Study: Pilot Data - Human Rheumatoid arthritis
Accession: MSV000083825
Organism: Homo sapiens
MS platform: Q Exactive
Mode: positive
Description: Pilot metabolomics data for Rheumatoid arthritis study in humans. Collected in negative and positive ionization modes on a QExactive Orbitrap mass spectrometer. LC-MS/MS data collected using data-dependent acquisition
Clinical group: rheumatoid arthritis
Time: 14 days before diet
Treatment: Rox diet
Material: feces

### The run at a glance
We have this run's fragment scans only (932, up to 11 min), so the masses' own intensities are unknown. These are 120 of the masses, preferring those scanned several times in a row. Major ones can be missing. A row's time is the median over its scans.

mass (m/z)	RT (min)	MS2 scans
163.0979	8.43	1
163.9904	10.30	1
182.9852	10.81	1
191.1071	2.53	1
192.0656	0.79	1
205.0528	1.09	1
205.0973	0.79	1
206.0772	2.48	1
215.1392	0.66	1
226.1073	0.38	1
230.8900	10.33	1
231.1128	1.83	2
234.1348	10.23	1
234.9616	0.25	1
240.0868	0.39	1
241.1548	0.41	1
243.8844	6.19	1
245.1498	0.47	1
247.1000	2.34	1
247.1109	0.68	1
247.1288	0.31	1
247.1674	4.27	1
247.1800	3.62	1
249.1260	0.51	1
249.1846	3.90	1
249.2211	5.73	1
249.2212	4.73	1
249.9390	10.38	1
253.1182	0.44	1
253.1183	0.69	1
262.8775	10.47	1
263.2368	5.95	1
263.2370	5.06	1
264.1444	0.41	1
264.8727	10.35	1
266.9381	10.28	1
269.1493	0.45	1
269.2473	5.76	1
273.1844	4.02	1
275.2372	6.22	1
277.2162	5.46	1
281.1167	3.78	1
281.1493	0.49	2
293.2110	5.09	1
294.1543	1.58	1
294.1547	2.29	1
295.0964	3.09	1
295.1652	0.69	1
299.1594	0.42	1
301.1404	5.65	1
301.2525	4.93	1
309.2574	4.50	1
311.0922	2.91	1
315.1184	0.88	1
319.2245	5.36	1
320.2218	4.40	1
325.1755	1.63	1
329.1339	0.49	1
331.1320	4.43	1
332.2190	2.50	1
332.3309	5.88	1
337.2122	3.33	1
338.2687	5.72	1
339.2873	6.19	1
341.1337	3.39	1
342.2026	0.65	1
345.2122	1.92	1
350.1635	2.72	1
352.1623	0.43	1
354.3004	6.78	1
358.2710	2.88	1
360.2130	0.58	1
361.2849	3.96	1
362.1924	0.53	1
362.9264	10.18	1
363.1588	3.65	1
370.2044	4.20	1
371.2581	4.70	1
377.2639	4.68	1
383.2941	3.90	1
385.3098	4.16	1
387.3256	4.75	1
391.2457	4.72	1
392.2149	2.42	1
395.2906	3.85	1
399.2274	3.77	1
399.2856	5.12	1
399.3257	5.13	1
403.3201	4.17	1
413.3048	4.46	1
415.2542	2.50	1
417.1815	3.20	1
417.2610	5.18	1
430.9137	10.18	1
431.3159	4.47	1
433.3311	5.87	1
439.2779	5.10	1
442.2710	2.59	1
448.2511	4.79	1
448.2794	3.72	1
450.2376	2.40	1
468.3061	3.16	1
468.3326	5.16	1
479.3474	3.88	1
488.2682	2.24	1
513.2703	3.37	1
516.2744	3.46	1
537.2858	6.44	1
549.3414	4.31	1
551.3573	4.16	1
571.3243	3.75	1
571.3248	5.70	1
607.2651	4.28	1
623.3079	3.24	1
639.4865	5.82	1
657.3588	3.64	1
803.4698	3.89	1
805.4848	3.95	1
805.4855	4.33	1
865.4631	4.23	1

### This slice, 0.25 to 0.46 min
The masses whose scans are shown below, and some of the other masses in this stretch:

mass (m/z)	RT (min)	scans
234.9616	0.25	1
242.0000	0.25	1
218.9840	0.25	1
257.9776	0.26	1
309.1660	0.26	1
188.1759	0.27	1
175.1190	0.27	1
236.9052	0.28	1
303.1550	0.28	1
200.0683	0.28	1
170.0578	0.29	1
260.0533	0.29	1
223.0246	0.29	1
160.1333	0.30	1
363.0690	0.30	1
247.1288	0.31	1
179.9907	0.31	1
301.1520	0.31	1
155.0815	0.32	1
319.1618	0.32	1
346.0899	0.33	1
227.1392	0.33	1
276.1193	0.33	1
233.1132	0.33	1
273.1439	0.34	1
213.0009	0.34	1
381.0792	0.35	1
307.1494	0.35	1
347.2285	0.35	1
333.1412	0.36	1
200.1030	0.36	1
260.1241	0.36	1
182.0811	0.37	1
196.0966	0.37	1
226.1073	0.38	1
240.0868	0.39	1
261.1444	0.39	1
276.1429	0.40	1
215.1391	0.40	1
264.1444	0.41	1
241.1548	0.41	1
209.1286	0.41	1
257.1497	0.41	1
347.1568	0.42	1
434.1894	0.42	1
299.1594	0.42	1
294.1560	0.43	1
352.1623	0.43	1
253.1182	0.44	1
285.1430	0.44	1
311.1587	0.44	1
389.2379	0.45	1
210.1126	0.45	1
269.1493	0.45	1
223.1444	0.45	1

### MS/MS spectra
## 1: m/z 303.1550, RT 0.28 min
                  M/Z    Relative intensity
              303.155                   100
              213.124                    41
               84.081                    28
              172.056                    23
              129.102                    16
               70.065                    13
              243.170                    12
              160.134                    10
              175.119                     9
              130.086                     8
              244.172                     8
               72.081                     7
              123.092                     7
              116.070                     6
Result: Losses from the precursor: C6H12O6 to 123.092. Low-mass fragments fit 160.134 C8H18NO2+, 130.086 C6H12NO2+, 129.102 C6H13N2O+, 123.092 C7H11N2+, 116.070 C5H10NO2+, 84.081 C5H10N+, 72.081 C4H10N+, 70.065 C4H8N+. No formula scored well. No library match.

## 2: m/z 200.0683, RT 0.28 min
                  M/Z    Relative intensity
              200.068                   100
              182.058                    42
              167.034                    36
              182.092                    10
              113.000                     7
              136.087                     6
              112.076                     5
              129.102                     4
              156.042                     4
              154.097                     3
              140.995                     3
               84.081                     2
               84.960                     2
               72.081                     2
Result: Ion C7H15KNO3+, likely [M+K]+ of C7H15NO3; structure open. This ion alone may not settle the call.
Peaks:
  72.081 C4H10N+
  84.081 C5H10N+
  112.076 C6H10NO+
  113.000 C3H6KO2+ (C4H9NO lost)
  140.995 C4H6KO3+ (C3H9N lost)
  156.042 C5H11KNO2+ (C2H4O lost)
  182.058 C7H13KNO2+ (H2O lost)
  200.068 precursor

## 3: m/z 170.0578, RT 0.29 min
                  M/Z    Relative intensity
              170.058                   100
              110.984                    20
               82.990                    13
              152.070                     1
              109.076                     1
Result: Losses from the precursor: C3H9N to 110.984. Candidate ion formulas, none certain: C4H13NO4P+ 0.52. If C4H13NO4P+: peaks explained: 110.984 CH4O4P+, 82.990 H4O3P+. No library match.

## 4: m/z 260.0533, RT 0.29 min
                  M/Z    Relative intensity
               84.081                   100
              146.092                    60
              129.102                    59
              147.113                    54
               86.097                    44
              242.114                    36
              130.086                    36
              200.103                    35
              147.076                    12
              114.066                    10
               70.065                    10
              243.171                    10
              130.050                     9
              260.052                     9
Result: Tentative composition C6H15NO8P+. This spectrum alone may not be enough to confirm it.

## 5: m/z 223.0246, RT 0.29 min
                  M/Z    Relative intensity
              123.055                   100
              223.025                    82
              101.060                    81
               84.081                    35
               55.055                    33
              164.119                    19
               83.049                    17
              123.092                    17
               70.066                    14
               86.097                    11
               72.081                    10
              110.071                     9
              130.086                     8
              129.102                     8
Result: No formula scored well. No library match.

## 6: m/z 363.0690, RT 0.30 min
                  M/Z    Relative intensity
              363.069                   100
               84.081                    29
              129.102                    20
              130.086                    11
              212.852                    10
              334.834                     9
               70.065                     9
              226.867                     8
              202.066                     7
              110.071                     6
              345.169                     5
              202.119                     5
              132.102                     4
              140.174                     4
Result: Low-mass fragments fit 132.102 C6H14NO2+, 130.086 C6H12NO2+, 129.102 C6H13N2O+, 110.071 C5H8N3+, 84.081 C5H10N+, 70.065 C4H8N+. No formula scored well. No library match.

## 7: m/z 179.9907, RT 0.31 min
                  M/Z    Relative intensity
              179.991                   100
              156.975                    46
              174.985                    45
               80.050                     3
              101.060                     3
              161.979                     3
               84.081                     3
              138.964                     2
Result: Likely inorganic or metal-containing ion.

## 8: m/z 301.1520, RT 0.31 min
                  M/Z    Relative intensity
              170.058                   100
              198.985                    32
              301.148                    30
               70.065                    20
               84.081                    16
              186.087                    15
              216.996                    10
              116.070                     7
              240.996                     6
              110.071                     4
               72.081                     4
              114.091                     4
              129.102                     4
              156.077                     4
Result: Tentative composition C12H21N4O5+. This spectrum alone may not be enough to confirm it.
Peaks:
  70.065 C4H8N+
  72.081 C4H10N+
  84.081 C5H10N+
  110.071 C5H8N3+
  114.091 C6H12NO+
  116.070 C5H10NO2+
  129.102 C6H13N2O+
  156.077 C6H10N3O2+
  186.087 C7H12N3O3+
  301.148 precursor

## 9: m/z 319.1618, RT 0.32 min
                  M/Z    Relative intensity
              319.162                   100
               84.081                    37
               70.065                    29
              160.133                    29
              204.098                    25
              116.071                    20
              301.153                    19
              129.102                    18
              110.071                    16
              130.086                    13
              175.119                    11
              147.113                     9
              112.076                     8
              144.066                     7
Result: Ion C12H23N4O6+, likely [M+H]+ of C12H22N4O6; structure open. Likely class: Carboxylic acids and derivatives.
Ranked candidates for C12H22N4O6 [M+H]+:
  N=C(NCCCC(N)C(=O)O)NC(CCCC(=O)O)C(=O)O 6%
  Imidazolone A, NC(CCCN=C1NC(=O)C(CC(O)C(O)CO)N1)C(=O)O 4%
  none of these 90%
Peaks:
  70.065 C4H8N+
  84.081 C5H10N+
  110.071 C5H8N3+
  112.076 C6H10NO+
  116.071 C5H10NO2+
  129.102 C6H13N2O+
  130.086 C6H12NO2+
  144.066 C6H10NO3+
  147.113 C6H15N2O2+
  160.133 C8H18NO2+
  175.119 C6H15N4O2+
  204.098 C7H14N3O4+
  319.162 precursor

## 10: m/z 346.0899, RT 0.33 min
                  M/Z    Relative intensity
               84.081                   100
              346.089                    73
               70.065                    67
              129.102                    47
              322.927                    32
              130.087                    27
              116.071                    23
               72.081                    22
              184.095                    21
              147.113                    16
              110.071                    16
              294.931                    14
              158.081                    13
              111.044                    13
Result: Low-mass fragments fit 158.081 C7H12NO3+, 147.113 C6H15N2O2+, 130.087 C6H12NO2+, 129.102 C6H13N2O+, 116.071 C5H10NO2+, 111.044 C6H7O2+, 110.071 C5H8N3+, 84.081 C5H10N+, 72.081 C4H10N+, 70.065 C4H8N+. No formula scored well. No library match.

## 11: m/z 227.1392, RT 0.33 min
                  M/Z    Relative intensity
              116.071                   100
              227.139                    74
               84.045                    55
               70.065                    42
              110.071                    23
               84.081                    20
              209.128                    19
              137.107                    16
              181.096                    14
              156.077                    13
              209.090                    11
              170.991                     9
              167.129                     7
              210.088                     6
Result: Tentative composition C11H19N2O3+. This spectrum alone may not be enough to confirm it.
Peaks:
  70.065 C4H8N+
  84.045 C4H6NO+
  84.081 C5H10N+
  116.071 C5H10NO2+
  137.107 C8H13N2+ (C3H6O3 lost)
  181.096 C9H13N2O2+ (C2H6O lost)
  209.128 C11H17N2O2+ (H2O lost)
  227.139 precursor

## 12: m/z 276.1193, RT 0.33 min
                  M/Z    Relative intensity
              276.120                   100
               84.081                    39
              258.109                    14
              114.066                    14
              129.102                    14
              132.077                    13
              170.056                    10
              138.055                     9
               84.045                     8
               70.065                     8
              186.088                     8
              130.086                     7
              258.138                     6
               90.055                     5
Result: Tentative composition C10H18N3O6+. Likely class: Carboxylic acids and derivatives. A better scan would help confirm this.
Peaks:
  70.065 C4H8N+
  84.045 C4H6NO+
  84.081 C5H10N+
  90.055 C3H8NO2+
  114.066 C4H8N3O+
  129.102 C6H13N2O+
  130.086 C6H12NO2+
  132.077 C4H10N3O2+
  138.055 C7H8NO2+
  170.056 C6H8N3O3+
  186.088 C7H12N3O3+ (C3H6O3 lost)
  258.109 C10H16N3O5+ (H2O lost)
  276.120 precursor

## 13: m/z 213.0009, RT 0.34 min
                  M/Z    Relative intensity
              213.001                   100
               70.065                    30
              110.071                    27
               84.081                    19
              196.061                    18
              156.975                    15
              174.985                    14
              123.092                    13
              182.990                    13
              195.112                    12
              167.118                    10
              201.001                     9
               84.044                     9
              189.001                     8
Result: Losses from the precursor: CH2O to 182.990. No formula scored well. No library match.

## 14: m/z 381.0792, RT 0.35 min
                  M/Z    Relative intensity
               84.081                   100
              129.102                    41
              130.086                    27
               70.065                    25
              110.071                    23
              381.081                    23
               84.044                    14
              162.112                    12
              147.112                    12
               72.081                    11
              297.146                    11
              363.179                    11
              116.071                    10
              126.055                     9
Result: Low-mass fragments fit 130.086 C6H12NO2+, 126.055 C6H8NO2+, 116.071 C5H10NO2+, 110.071 C5H8N3+, 84.081 C5H10N+, 84.044 C4H6NO+, 72.081 C4H10N+, 70.065 C4H8N+. No formula scored well. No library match.

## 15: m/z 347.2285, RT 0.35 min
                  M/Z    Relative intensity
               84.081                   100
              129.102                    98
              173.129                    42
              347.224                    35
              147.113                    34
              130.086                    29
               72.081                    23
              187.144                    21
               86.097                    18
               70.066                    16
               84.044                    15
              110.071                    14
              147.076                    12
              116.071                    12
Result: Ion C15H31N4O5+, likely [M+H]+ of C15H30N4O5; structure open. Likely class: Polypeptides.
Ranked candidates for C15H30N4O5 [M+H]+:
  isoleucylseryllysine, CCC(C)C(N)C(=O)NC(CO)C(=O)NC(CCCCN)C(=O)O 13%
  Leu-Ser-Lys, CC(C)CC(N)C(=O)NC(CO)C(=O)NC(CCCCN)C(=O)O 9%
  serylisoleucyllysine, CCC(C)C(NC(=O)C(N)CO)C(=O)NC(CCCCN)C(=O)O 6%
  serylleucyllysine, CC(C)CC(NC(=O)C(N)CO)C(=O)NC(CCCCN)C(=O)O 5%
  none of these 67%
Peaks:
  70.066 C4H8N+
  72.081 C4H10N+
  84.044 C4H6NO+
  84.081 C5H10N+
  86.097 C5H12N+
  110.071 C5H8N3+
  116.071 C5H10NO2+
  129.102 C6H13N2O+
  130.086 C6H12NO2+
  147.076 C5H11N2O3+
  147.113 C6H15N2O2+
  173.129 C8H17N2O2+
  187.144 C9H19N2O2+

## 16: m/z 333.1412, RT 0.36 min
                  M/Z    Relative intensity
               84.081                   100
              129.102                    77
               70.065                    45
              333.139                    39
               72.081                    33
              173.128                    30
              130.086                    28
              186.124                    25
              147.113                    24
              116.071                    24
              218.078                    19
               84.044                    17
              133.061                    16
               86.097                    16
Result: Low-mass fragments fit 147.113 C6H15N2O2+, 130.086 C6H12NO2+, 129.102 C6H13N2O+, 116.071 C5H10NO2+, 86.097 C5H12N+, 84.081 C5H10N+, 84.044 C4H6NO+, 72.081 C4H10N+, 70.065 C4H8N+. Candidate ion formulas, none certain: C12H21N4O7+ 0.43. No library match.

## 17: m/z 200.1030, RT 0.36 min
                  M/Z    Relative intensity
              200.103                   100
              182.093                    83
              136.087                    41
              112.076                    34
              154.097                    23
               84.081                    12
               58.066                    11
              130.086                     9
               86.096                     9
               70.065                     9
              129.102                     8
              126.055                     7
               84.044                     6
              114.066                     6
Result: Tentative composition C8H14N3O3+.
Peaks:
  58.066 C3H8N+
  70.065 C4H8N+
  84.044 C4H6NO+
  84.081 C5H10N+
  86.096 C5H12N+
  112.076 C6H10NO+ (C2H4N2O2 lost)
  114.066 C4H8N3O+ (C4H6O2 lost)
  126.055 C6H8NO2+ (C2H6N2O lost)
  129.102 C6H13N2O+ (C2HNO2 lost)
  130.086 C6H12NO2+ (C2H2N2O lost)
  136.087 C7H10N3+ (CH2O2 + H2O lost)
  154.097 C7H12N3O+ (CH2O2 lost)
  182.093 C8H12N3O2+ (H2O lost)
  200.103 precursor

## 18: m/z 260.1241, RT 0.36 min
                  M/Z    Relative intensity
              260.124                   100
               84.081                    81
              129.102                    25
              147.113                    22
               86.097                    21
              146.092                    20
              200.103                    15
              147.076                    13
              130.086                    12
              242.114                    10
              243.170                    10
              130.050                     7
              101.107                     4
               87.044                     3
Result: Ion C10H18N3O5+, likely [M+H]+ of C10H17N3O5; structure open. Likely class: Carboxylic acids and derivatives.
Peaks:
  84.081 C5H10N+
  86.097 C5H12N+
  101.107 C5H13N2+
  129.102 C6H13N2O+
  130.050 C5H8NO3+
  130.086 C6H12NO2+
  146.092 C5H12N3O2+
  147.076 C5H11N2O3+
  147.113 C6H15N2O2+
  200.103 C8H14N3O3+ (C2H4O2 lost)
  242.114 C10H16N3O4+ (H2O lost)
  260.124 precursor

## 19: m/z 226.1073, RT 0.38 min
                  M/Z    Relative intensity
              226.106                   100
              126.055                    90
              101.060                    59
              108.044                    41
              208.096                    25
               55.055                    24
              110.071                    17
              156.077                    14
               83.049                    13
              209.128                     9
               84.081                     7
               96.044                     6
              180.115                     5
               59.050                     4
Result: Ion C11H16NO4+, likely [M+H]+ of C11H15NO4; structure open.
Peaks:
  55.055 C4H7+
  59.050 C3H7O+
  83.049 C5H7O+
  84.081 C5H10N+
  96.044 C5H6NO+
  101.060 C5H9O2+
  108.044 C6H6NO+
  126.055 C6H8NO2+
  208.096 C11H14NO3+ (H2O lost)
  226.106 precursor

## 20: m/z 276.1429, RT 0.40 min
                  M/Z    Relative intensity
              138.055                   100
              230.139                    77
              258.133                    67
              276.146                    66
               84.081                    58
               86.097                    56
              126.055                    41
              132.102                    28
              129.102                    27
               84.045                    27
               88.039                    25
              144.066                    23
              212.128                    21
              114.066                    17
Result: The ion is C12H22NO6+. Likely class: Carboxylic acids and derivatives.
Ranked candidates for C12H23NO7 [M+H-H2O]+:
  CC(C)CC(NCC(=O)C(O)C(O)C(O)CO)C(=O)O 14%
  none of these 86%
Peaks:
  84.045 C4H6NO+
  84.081 C5H10N+
  86.097 C5H12N+
  88.039 C3H6NO2+
  126.055 C6H8NO2+
  132.102 C6H14NO2+
  138.055 C7H8NO2+
  144.066 C6H10NO3+
  212.128 C11H18NO3+ (CH2O2 + H2O lost)
  230.139 C11H20NO4+ (CH2O2 lost)
  276.146 precursor

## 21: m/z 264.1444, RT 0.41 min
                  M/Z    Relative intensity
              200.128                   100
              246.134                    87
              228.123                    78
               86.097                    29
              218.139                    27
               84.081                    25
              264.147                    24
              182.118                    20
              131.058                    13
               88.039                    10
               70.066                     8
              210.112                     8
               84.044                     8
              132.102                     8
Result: Ion C11H22NO6+, likely [M+H]+ of C11H21NO6; structure open. Likely class: Carboxylic acids and derivatives.
Ranked candidates for C11H21NO6 [M+H]+:
  CC(C)CC(NCC(=O)C(O)C(O)CO)C(=O)O 19%
  CC(C)CC(NCC1(O)OCC(O)C1O)C(=O)O (in silico) 6%
  none of these 75%
Peaks:
  70.066 C4H8N+
  84.044 C4H6NO+
  84.081 C5H10N+
  86.097 C5H12N+
  88.039 C3H6NO2+
  132.102 C6H14NO2+
  182.118 C10H16NO2+
  200.128 C10H18NO3+ (CH2O2 + H2O lost)
  210.112 C11H16NO3+ (3 H2O lost)
  218.139 C10H20NO4+ (CH2O2 lost)
  228.123 C11H18NO4+ (2 H2O lost)
  246.134 C11H20NO5+ (H2O lost)
  264.147 precursor

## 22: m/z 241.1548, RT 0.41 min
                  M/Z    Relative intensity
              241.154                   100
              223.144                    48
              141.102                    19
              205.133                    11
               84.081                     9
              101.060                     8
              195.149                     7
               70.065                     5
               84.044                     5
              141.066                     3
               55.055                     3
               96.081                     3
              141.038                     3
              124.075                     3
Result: The ion is C12H21N2O3+.
Ranked candidates for C12H20N2O3 [M+H]+:
  O=C(O)CCCCN1CCCC2C(=O)NCC21 17%
  none of these 83%
Peaks:
  55.055 C4H7+
  70.065 C4H8N+
  84.044 C4H6NO+
  84.081 C5H10N+
  96.081 C6H10N+
  101.060 C5H9O2+
  124.075 C7H10NO+
  141.066 C6H9N2O2+
  141.102 C7H13N2O+
  195.149 C11H19N2O+ (CH2O2 lost)
  205.133 C12H17N2O+ (2 H2O lost)
  223.144 C12H19N2O2+ (H2O lost)
  241.154 precursor

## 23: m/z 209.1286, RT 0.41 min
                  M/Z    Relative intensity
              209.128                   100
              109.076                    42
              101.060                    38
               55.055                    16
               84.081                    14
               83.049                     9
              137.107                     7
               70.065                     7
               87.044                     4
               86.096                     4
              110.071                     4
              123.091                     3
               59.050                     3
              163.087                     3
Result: The ion is C11H17N2O2+.
Peaks:
  55.055 C4H7+
  59.050 C3H7O+
  70.065 C4H8N+
  83.049 C5H7O+
  84.081 C5H10N+
  86.096 C5H12N+
  87.044 C4H7O2+
  101.060 C5H9O2+
  109.076 C6H9N2+
  123.091 C7H11N2+ (C4H6O2 lost)
  137.107 C8H13N2+ (C3H4O2 lost)
  163.087 C9H11N2O+ (C2H6O lost)
  209.128 precursor

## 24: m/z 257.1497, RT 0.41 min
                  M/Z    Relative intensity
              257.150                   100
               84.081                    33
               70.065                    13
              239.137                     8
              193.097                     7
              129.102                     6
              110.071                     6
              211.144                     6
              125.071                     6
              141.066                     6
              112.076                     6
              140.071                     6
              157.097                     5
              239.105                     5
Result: Tentative composition C12H21N2O4+. Likely class: Carboxylic acids and derivatives.
Peaks:
  70.065 C4H8N+
  84.081 C5H10N+
  112.076 C6H10NO+
  125.071 C6H9N2O+
  129.102 C6H13N2O+
  140.071 C7H10NO2+
  141.066 C6H9N2O2+
  157.097 C7H13N2O2+
  193.097 C10H13N2O2+
  211.144 C11H19N2O2+ (CH2O2 lost)
  257.150 precursor

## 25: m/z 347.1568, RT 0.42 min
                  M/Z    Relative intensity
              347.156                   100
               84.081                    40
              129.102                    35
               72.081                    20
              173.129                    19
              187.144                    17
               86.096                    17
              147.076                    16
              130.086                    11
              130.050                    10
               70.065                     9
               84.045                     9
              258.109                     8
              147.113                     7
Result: Low-mass fragments fit 173.129 C8H17N2O2+, 147.113 C6H15N2O2+, 147.076 C5H11N2O3+, 130.086 C6H12NO2+, 130.050 C5H8NO3+, 129.102 C6H13N2O+, 86.096 C5H12N+, 84.081 C5H10N+, 84.045 C4H6NO+, 72.081 C4H10N+, 70.065 C4H8N+. No formula scored well. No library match.

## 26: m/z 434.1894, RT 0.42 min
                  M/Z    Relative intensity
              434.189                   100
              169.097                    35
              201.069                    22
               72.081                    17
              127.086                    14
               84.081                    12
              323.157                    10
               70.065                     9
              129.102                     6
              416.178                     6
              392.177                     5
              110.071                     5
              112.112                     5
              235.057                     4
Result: Ion C17H32N5O4S2+, likely [M+H]+ of C17H31N5O4S2; structure open. Likely class: Carboxylic acids and derivatives.
Peaks:
  70.065 C4H8N+
  72.081 C4H10N+
  84.081 C5H10N+
  110.071 C5H8N3+
  112.112 C7H14N+
  127.086 C6H11N2O+
  129.102 C6H13N2O+
  169.097 C8H13N2O2+
  323.157 C12H27N4O2S2+
  416.178 C17H30N5O3S2+ (H2O lost)
  434.189 precursor

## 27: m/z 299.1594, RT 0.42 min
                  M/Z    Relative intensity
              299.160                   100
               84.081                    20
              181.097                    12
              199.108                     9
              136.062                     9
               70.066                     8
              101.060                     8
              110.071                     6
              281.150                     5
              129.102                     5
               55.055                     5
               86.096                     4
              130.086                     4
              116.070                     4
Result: Losses from the precursor: H2O to 281.150. Candidate ion formulas, none certain: C14H23N2O5+ 0.77. Top candidate: [M+H]+ of C14H22N2O5. If C14H23N2O5+: fragment formulas: 281.150 C14H21N2O4+, 199.108 C9H15N2O3+, 181.097 C9H13N2O2+, 130.086 C6H12NO2+, 129.102 C6H13N2O+, 116.070 C5H10NO2+, 101.060 C5H9O2+, 86.096 C5H12N+, 84.081 C5H10N+, 70.066 C4H8N+, 55.055 C4H7+. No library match.

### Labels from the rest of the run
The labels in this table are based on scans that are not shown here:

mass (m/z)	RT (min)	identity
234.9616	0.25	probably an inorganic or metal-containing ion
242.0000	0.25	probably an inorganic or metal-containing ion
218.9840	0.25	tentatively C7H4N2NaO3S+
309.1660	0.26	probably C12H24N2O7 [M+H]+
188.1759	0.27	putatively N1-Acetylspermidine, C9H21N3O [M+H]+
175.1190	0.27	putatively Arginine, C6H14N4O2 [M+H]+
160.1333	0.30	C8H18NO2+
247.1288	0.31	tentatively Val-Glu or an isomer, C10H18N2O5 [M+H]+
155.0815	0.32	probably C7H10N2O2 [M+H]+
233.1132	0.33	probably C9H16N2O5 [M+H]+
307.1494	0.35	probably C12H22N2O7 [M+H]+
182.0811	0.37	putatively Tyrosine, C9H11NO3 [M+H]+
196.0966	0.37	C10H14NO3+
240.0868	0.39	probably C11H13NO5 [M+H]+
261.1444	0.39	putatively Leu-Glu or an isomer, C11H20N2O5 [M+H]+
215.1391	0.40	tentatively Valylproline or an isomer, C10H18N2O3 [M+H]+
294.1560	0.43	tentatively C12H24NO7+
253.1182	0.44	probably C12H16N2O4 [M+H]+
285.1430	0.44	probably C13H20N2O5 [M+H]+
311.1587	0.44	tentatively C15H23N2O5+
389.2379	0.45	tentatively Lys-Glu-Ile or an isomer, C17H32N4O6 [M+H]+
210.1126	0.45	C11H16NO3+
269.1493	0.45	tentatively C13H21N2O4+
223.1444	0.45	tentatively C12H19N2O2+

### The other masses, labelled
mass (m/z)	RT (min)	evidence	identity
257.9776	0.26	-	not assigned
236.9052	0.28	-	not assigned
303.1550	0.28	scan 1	not assigned
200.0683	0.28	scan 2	probably C7H15NO3 [M+K]+
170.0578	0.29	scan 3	not assigned
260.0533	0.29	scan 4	tentatively C6H15NO8P+
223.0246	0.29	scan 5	not assigned
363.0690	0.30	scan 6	not assigned
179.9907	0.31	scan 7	probably an inorganic or metal-containing ion
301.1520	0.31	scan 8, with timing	probably [M+H-H2O]+ of the molecule that gives 319.1618 (C12H22N4O6)
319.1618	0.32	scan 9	probably C12H22N4O6 [M+H]+
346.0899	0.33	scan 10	not assigned
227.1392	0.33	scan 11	tentatively C11H19N2O3+
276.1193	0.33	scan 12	tentatively C10H18N3O6+
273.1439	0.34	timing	probably [M+H-2H2O]+ of the molecule that gives 309.1660 (C12H24N2O7)
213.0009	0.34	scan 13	not assigned
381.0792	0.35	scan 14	not assigned
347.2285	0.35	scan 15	probably C15H30N4O5 [M+H]+
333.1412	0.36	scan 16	not assigned
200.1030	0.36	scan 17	tentatively C8H14N3O3+
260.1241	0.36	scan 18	probably C10H17N3O5 [M+H]+
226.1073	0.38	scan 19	probably C11H15NO4 [M+H]+
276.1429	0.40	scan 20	C12H22NO6+
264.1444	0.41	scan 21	probably C11H21NO6 [M+H]+
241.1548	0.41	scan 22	C12H21N2O3+
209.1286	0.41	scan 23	C11H17N2O2+
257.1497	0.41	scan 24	tentatively C12H21N2O4+
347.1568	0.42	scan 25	not assigned
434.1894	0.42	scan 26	probably C17H31N5O4S2 [M+H]+
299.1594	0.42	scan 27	not assigned
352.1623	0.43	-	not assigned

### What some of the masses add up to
- At 0.26 min, 2 masses probably come from one molecule, C12H24N2O7: 309.1660 [M+H]+ and 273.1439 [M+H-2H2O]+.
- At 0.32 min, 2 masses probably come from one molecule, C12H22N4O6: 319.1618 [M+H]+ and 301.1520 [M+H-H2O]+.